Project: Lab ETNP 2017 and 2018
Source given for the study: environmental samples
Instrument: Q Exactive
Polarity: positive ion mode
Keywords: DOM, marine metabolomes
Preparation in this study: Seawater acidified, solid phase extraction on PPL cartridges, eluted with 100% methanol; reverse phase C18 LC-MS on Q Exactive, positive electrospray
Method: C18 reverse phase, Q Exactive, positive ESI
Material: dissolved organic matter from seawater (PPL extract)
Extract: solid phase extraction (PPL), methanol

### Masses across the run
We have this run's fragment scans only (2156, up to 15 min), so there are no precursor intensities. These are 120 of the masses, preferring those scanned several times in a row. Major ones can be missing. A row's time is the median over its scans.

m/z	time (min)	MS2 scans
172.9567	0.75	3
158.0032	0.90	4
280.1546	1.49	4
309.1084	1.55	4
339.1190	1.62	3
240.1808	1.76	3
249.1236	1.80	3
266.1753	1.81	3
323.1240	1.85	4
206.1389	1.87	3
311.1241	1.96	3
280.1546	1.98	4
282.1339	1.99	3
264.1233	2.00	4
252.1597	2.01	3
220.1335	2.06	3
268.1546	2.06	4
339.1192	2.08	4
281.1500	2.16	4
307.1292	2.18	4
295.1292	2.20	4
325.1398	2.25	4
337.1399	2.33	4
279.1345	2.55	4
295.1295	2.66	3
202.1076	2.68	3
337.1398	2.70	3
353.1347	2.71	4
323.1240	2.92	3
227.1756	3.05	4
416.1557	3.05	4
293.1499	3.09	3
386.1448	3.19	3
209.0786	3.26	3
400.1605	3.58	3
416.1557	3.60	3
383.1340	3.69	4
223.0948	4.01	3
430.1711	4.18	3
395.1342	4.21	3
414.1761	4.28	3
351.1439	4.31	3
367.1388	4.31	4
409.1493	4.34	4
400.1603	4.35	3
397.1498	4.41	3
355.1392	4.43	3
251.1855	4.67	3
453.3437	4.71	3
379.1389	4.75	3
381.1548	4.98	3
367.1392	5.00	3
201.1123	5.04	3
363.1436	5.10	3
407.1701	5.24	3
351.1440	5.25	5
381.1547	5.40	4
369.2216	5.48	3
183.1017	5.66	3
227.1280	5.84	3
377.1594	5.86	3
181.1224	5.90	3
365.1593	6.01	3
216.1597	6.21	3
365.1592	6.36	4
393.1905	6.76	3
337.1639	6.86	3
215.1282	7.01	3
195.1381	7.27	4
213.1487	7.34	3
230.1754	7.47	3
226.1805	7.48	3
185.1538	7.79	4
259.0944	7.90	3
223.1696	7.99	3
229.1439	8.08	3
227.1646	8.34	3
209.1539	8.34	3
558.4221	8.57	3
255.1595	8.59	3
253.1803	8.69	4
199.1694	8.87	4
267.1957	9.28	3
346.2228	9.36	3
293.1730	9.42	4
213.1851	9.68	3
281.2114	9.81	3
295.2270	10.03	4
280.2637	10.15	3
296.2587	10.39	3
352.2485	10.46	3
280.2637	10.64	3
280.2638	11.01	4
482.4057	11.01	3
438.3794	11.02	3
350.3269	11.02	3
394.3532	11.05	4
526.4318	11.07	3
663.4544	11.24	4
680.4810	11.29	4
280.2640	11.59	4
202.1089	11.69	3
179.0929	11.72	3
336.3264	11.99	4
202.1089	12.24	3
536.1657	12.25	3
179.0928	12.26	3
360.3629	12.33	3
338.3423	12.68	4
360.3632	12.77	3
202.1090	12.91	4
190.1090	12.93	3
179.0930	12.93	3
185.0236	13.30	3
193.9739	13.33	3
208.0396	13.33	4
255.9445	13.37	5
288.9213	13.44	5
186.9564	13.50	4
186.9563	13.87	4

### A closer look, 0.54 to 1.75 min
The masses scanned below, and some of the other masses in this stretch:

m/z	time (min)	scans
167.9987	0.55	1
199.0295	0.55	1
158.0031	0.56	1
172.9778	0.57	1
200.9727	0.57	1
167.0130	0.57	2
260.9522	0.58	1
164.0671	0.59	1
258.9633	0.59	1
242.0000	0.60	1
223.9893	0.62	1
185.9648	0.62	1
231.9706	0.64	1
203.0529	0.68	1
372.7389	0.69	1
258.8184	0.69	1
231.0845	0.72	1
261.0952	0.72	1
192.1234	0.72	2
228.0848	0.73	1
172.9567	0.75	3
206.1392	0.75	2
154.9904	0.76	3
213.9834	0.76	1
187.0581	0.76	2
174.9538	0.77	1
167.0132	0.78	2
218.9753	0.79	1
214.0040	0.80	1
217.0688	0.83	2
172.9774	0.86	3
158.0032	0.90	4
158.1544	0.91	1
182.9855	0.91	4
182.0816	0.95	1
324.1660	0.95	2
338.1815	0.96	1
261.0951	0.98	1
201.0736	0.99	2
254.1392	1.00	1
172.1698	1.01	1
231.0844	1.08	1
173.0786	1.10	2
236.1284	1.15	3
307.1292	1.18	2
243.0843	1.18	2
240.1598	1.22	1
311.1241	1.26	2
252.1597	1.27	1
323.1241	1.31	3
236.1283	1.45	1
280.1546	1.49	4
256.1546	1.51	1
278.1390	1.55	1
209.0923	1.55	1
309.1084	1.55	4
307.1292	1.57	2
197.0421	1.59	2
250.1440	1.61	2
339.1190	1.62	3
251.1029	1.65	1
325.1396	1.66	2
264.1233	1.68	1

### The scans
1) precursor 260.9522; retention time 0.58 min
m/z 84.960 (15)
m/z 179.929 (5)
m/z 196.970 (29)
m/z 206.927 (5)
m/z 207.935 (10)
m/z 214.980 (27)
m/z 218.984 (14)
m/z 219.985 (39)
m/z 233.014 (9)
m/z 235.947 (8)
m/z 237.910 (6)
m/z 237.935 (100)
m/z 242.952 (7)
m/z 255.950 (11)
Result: Likely inorganic or metal-containing ion. Confidence 0.65.

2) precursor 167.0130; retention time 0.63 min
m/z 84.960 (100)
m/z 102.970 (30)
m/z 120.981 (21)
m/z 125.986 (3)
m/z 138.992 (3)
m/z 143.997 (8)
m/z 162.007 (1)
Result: Likely inorganic or metal-containing ion. Confidence 0.80.

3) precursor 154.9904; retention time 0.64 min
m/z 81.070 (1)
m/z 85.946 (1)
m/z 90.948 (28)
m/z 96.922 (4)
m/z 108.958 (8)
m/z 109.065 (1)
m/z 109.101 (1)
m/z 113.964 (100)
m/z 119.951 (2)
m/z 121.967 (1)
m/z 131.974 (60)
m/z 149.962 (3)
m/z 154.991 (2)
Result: Likely inorganic or metal-containing ion. Confidence 0.80.

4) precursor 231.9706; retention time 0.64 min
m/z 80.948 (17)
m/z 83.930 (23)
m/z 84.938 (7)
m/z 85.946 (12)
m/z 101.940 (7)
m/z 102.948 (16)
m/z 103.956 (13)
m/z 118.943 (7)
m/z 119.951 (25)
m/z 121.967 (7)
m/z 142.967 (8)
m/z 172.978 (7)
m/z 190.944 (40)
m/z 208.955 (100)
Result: Likely inorganic or metal-containing ion. Confidence 0.80.

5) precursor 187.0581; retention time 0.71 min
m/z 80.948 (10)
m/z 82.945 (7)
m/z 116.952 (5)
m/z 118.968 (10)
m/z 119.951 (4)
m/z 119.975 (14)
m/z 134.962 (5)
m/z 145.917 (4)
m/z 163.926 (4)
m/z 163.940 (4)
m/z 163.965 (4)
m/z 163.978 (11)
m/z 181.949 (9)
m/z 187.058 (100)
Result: Tentative composition C6H12NaO5+. This scan alone may not settle the call.

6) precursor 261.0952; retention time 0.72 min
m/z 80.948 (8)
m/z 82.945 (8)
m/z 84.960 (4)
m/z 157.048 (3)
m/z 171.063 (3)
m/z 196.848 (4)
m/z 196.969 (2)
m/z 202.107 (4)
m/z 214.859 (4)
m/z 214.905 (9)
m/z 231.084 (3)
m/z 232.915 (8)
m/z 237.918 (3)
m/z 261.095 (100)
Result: Precursor loses CH2O to 231.084.

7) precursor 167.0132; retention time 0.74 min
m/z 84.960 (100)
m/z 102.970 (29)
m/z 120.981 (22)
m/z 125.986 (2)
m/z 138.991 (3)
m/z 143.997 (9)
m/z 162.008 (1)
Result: Likely inorganic or metal-containing ion. Confidence 0.80.

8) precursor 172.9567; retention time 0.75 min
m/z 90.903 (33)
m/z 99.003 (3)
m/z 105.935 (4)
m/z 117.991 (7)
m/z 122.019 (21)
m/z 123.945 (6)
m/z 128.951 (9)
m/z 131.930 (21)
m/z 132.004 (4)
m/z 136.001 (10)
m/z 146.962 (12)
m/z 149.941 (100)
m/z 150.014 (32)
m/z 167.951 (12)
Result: Likely inorganic or metal-containing ion. Confidence 0.80.

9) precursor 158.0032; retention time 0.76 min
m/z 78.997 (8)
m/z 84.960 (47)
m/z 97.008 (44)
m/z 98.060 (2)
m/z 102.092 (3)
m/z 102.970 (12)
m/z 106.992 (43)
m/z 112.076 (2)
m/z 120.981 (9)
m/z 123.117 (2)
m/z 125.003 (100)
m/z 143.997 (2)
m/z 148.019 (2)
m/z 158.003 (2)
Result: Likely calcium adduct ion: CaC6H4N3+. Confidence 0.67.

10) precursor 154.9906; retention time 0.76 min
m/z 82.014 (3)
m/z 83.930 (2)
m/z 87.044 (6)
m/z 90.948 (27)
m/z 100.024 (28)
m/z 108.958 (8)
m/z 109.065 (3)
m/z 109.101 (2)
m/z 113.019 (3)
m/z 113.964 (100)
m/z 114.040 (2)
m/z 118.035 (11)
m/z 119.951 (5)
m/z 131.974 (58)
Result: Likely iron adduct ion: FeC4H7N2O+. Confidence 0.89.

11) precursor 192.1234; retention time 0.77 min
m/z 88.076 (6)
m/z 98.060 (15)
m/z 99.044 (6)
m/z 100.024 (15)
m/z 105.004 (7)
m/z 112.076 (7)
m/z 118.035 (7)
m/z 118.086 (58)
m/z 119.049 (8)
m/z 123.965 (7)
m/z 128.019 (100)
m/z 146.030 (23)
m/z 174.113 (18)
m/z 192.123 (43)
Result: Tentative composition C8H18NO4+.

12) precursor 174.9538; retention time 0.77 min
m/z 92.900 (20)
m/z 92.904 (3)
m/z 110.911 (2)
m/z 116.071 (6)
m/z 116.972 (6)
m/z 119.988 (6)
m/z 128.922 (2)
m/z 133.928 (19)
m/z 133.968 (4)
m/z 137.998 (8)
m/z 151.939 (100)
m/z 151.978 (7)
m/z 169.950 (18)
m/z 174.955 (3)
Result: Likely inorganic or metal-containing ion. Confidence 0.80.

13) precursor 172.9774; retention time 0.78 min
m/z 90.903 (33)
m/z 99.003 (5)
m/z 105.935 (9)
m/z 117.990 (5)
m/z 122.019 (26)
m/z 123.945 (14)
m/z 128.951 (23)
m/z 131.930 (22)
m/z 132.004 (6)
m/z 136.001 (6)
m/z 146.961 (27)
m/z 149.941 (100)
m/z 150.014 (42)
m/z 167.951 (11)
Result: Likely inorganic or metal-containing ion. Confidence 0.80.

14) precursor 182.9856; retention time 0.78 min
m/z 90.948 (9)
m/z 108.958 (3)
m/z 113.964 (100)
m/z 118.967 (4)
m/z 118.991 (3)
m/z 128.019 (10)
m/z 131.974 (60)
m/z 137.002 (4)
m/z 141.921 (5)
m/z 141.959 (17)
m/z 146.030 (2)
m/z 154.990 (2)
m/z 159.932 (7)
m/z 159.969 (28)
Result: Likely inorganic or metal-containing ion. This scan alone may not settle the call. Confidence 0.78.

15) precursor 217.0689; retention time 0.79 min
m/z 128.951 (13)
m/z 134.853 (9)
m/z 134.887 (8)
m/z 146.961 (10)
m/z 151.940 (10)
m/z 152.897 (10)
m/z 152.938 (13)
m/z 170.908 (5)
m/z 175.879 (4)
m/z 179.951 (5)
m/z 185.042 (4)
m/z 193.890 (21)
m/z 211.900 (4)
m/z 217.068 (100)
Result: Tentative composition C7H14NaO6+. This scan alone may not settle the call.

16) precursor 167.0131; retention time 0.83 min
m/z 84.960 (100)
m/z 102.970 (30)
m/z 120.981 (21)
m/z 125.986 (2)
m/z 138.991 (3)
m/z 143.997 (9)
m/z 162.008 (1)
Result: Likely inorganic or metal-containing ion. Confidence 0.80.

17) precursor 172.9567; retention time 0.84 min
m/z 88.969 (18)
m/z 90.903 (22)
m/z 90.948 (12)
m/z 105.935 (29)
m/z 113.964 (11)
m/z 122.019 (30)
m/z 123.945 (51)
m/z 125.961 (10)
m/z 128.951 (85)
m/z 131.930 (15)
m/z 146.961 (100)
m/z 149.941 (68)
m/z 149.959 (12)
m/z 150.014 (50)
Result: Likely inorganic or metal-containing ion. Confidence 0.80.

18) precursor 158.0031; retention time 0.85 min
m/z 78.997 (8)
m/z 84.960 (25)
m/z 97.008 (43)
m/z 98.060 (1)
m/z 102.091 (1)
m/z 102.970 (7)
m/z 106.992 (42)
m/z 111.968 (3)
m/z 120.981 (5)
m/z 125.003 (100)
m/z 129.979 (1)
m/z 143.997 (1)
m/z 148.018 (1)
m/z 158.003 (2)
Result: Likely calcium adduct ion: CaC6H4N3+. Confidence 0.67.

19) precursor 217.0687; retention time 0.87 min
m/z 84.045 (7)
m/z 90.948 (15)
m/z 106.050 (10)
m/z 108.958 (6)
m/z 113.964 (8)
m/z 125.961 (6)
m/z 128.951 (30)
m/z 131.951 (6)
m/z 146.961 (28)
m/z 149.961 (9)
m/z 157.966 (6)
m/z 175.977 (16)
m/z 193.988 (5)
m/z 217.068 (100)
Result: Tentative composition C7H14NaO6+. This scan alone may not settle the call.

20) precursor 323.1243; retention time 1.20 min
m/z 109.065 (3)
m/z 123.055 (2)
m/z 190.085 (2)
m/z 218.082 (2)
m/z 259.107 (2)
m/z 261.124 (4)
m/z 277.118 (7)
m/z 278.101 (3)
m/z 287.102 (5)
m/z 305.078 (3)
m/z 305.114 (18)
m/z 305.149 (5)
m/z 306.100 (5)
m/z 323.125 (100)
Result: Composition C15H19N2O6+; not identified further. Confidence 1.00.
Assigned peaks:
- 323.125 C15H19N2O6+ precursor
- 305.114 C15H17N2O5+ (H2O lost)
- 277.118 C14H17N2O4+ (CH2O2 lost)
- 261.124 C14H17N2O3+ (CH2O3 lost)
- 259.107 C14H15N2O3+ (CH2O2 + H2O lost)
- 218.082 C12H12NO3+
- 123.055 C6H7N2O+
- 109.065 C7H9O+

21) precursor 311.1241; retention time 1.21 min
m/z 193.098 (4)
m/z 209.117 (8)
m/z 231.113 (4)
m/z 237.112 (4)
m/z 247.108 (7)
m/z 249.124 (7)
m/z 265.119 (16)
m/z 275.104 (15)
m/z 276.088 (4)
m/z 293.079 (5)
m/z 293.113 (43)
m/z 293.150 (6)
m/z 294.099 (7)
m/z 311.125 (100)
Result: C14H19N2O6+; most likely C14H18N2O6 as [M+H]+. No structure assigned. Confidence 0.83.
Assigned peaks:
- 311.125 C14H19N2O6+ precursor
- 294.099 C14H16NO6+ (NH3 lost)
- 293.113 C14H17N2O5+ (H2O lost)
- 275.104 C14H15N2O4+ (2 H2O lost)
- 265.119 C13H17N2O4+ (CH2O2 lost)
- 249.124 C13H17N2O3+ (CH2O3 lost)
- 247.108 C13H15N2O3+ (CH2O2 + H2O lost)
- 237.112 C13H17O4+ (CH2N2O2 lost)
- 231.113 C13H15N2O2+ (CH4O4 lost)
- 209.117 C12H17O3+
- 193.098 C10H13N2O2+

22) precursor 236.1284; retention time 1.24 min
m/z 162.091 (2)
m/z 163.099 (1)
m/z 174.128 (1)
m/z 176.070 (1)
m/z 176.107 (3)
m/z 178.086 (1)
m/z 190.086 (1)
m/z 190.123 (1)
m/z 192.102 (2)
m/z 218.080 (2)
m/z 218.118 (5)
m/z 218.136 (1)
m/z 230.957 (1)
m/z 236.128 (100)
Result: Composition C13H18NO3+; not identified further. Confidence 1.00.
Ranked candidates for C13H17NO3 [M+H]+:
- 0.16 Virosine B, O=C1C=C2CC3C(O)CC2(O1)C1CCCCN31
- 0.04 O=C1C=C2CC(O)C3CC2(O1)C1CCCCN31
- 0.03 O=C1C=C2C(O)CC3CC2(O1)C1CCCCN31
- 0.77 other
Assigned peaks:
- 236.128 C13H18NO3+ precursor
- 218.118 C13H16NO2+ (H2O lost)
- 192.102 C11H14NO2+ (C2H4O lost)
- 190.123 C12H16NO+ (CH2O2 lost)
- 190.086 C11H12NO2+ (C2H6O lost)
- 178.086 C10H12NO2+ (C3H6O lost)
- 176.107 C11H14NO+ (C2H4O2 lost)
- 176.070 C10H10NO2+ (C3H8O lost)
- 174.128 C12H16N+ (CH2O3 lost)
- 163.099 C10H13NO+•
- 162.091 C10H12NO+ (C3H6O2 lost)

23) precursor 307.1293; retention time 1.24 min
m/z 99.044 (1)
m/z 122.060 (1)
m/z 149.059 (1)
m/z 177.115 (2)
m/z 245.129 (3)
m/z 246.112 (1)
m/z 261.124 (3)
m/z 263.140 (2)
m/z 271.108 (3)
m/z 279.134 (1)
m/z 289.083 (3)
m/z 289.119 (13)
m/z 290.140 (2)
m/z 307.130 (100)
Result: Composition C15H19N2O5+; not identified further. Confidence 0.96.
Assigned peaks:
- 307.130 C15H19N2O5+ precursor
- 289.119 C15H17N2O4+ (H2O lost)
- 279.134 C14H19N2O4+ (CO lost)
- 271.108 C15H15N2O3+ (2 H2O lost)
- 263.140 C14H19N2O3+ (CO2 lost)
- 261.124 C14H17N2O3+ (CH2O2 lost)
- 246.112 C14H16NO3+ (CH3NO2 lost)
- 245.129 C14H17N2O2+ (CH2O3 lost)
- 177.115 C11H15NO+•
- 149.059 C9H9O2+
- 122.060 C7H8NO+
- 99.044 C5H7O2+

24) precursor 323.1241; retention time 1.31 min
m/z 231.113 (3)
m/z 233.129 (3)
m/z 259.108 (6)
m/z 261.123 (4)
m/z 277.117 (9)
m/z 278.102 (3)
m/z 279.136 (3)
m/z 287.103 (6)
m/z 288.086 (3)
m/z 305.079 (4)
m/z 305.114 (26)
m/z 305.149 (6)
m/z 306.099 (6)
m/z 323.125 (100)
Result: Composition C15H19N2O6+; not identified further. Confidence 0.99.
Assigned peaks:
- 323.125 C15H19N2O6+ precursor
- 305.114 C15H17N2O5+ (H2O lost)
- 288.086 C15H14NO5+ (H2O + NH3 lost)
- 287.103 C15H15N2O4+ (2 H2O lost)
- 278.102 C14H16NO5+ (CH3NO lost)
- 261.123 C14H17N2O3+ (CH2O3 lost)
- 259.108 C14H15N2O3+ (CH2O2 + H2O lost)
- 233.129 C13H17N2O2+ (C2H2O4 lost)
- 231.113 C13H15N2O2+ (C2H4O4 lost)

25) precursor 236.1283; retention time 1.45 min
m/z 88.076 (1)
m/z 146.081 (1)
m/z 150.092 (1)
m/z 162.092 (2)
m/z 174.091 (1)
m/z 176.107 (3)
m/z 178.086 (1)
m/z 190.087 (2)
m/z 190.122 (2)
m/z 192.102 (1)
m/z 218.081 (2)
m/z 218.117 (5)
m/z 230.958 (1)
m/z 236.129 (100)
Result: Composition C13H18NO3+; not identified further. Confidence 1.00.
Assigned peaks:
- 236.129 C13H18NO3+ precursor
- 218.117 C13H16NO2+ (H2O lost)
- 192.102 C11H14NO2+ (C2H4O lost)
- 190.122 C12H16NO+ (CH2O2 lost)
- 190.087 C11H12NO2+ (C2H6O lost)
- 178.086 C10H12NO2+ (C3H6O lost)
- 176.107 C11H14NO+ (C2H4O2 lost)
- 174.091 C11H12NO+ (C2H6O2 lost)
- 162.092 C10H12NO+ (C3H6O2 lost)
- 150.092 C9H12NO+ (C4H6O2 lost)
- 146.081 C6H12NO3+ (C7H6 lost)
- 88.076 C4H10NO+

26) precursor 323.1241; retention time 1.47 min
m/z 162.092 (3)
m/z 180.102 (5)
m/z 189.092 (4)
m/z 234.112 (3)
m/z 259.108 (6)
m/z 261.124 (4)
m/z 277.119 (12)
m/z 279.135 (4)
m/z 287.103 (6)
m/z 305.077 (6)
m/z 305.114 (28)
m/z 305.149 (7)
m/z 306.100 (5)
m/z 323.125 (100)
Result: Composition C15H19N2O6+; not identified further. Confidence 1.00.
Assigned peaks:
- 323.125 C15H19N2O6+ precursor
- 305.114 C15H17N2O5+ (H2O lost)
- 287.103 C15H15N2O4+ (2 H2O lost)
- 279.135 C14H19N2O4+ (CO2 lost)
- 277.119 C14H17N2O4+ (CH2O2 lost)
- 261.124 C14H17N2O3+ (CH2O3 lost)
- 259.108 C14H15N2O3+ (CH2O2 + H2O lost)
- 234.112 C13H16NO3+ (C2H3NO3 lost)
- 189.092 C12H13O2+
- 180.102 C10H14NO2+
- 162.092 C10H12NO+

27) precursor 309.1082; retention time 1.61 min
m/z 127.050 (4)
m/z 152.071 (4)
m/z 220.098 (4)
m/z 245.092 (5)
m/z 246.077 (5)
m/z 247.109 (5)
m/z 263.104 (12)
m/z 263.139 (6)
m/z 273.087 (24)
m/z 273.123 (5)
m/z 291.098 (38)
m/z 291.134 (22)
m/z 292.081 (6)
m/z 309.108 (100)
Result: Composition C14H17N2O6+; not identified further. Confidence 1.00.
Assigned peaks:
- 309.108 C14H17N2O6+ precursor
- 291.098 C14H15N2O5+ (H2O lost)
- 273.087 C14H13N2O4+ (2 H2O lost)
- 263.104 C13H15N2O4+ (CH2O2 lost)
- 247.109 C13H15N2O3+ (CH2O3 lost)
- 246.077 C13H12NO4+ (CH5NO2 lost)
- 245.092 C13H13N2O3+ (CH2O2 + H2O lost)
- 220.098 C12H14NO3+ (C2H3NO3 lost)
- 152.071 C8H10NO2+
- 127.050 C5H7N2O2+

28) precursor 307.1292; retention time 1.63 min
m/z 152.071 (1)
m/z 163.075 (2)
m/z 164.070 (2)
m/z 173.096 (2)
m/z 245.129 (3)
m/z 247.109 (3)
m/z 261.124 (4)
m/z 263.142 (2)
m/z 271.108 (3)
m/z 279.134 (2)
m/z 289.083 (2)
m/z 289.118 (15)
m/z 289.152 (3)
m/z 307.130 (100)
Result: Composition C15H19N2O5+; not identified further. Confidence 0.98.
Assigned peaks:
- 307.130 C15H19N2O5+ precursor
- 289.118 C15H17N2O4+ (H2O lost)
- 279.134 C14H19N2O4+ (CO lost)
- 271.108 C15H15N2O3+ (2 H2O lost)
- 261.124 C14H17N2O3+ (CH2O2 lost)
- 247.109 C13H15N2O3+ (C2H4O2 lost)
- 245.129 C14H17N2O2+ (CH2O3 lost)
- 173.096 C12H13O+
- 164.070 C9H10NO2+
- 163.075 C10H11O2+
- 152.071 C8H10NO2+

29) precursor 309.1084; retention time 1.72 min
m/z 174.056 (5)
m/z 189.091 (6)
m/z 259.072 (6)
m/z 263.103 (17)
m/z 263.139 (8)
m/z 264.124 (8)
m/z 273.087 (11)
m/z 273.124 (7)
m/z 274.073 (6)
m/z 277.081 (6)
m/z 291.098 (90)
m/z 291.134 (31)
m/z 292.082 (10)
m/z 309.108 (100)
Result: Composition C14H17N2O6+; not identified further. Confidence 1.00.
Assigned peaks:
- 309.108 C14H17N2O6+ precursor
- 292.082 C14H14NO6+ (NH3 lost)
- 291.098 C14H15N2O5+ (H2O lost)
- 277.081 C13H13N2O5+ (CH4O lost)
- 273.087 C14H13N2O4+ (2 H2O lost)
- 263.103 C13H15N2O4+ (CH2O2 lost)
- 259.072 C13H11N2O4+
- 189.091 C12H13O2+
- 174.056 C10H8NO2+

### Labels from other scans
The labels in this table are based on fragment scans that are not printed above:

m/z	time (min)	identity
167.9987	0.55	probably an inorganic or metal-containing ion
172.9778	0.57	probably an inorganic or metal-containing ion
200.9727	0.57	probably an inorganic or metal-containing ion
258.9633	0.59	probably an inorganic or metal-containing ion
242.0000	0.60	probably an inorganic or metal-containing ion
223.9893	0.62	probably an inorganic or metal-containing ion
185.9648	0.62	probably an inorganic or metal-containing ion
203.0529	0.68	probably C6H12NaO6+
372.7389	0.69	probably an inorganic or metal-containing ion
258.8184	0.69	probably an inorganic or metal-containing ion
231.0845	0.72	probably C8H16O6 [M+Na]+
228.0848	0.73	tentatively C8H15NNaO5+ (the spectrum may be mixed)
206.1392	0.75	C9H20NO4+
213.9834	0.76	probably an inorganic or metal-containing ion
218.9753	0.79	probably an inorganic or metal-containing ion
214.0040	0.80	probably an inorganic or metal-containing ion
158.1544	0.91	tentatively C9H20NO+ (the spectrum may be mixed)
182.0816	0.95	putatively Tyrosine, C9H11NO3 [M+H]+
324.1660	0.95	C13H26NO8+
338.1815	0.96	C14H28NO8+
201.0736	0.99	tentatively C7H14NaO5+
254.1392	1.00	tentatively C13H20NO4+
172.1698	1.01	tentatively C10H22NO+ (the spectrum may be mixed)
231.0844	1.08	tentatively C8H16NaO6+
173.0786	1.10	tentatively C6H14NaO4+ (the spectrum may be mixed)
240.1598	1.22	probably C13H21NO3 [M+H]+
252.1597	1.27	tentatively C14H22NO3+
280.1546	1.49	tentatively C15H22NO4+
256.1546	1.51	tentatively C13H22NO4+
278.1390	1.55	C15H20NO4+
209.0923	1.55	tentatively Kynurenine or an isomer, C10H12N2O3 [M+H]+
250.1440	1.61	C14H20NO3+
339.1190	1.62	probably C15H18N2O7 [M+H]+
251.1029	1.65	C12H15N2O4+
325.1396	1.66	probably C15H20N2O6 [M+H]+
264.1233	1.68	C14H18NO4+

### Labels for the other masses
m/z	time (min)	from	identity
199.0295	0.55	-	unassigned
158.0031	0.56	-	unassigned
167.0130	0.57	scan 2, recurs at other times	probably an inorganic or metal-containing ion (perhaps background, or a peak's tail)
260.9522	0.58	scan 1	probably an inorganic or metal-containing ion
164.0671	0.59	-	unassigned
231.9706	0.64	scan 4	probably an inorganic or metal-containing ion
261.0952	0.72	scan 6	unassigned
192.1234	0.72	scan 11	tentatively C8H18NO4+
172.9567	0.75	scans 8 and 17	probably an inorganic or metal-containing ion
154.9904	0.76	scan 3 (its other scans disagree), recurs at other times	probably an inorganic or metal-containing ion (perhaps background, or a peak's tail)
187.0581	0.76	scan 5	tentatively C6H12NaO5+
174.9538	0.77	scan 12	probably an inorganic or metal-containing ion
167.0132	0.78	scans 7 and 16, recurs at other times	probably an inorganic or metal-containing ion (perhaps background, or a peak's tail)
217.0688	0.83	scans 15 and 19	tentatively C7H14NaO6+
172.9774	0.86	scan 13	probably an inorganic or metal-containing ion
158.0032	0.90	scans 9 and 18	probably a calcium adduct ion
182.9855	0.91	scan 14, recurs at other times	probably an inorganic or metal-containing ion (perhaps background, or a peak's tail)
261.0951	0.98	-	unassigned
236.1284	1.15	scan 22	C13H18NO3+
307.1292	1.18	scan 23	C15H19N2O5+
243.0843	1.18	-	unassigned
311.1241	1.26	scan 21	probably C14H18N2O6 [M+H]+
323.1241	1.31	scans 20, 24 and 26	C15H19N2O6+
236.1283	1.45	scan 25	C13H18NO3+
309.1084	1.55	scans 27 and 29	C14H17N2O6+
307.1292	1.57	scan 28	C15H19N2O5+
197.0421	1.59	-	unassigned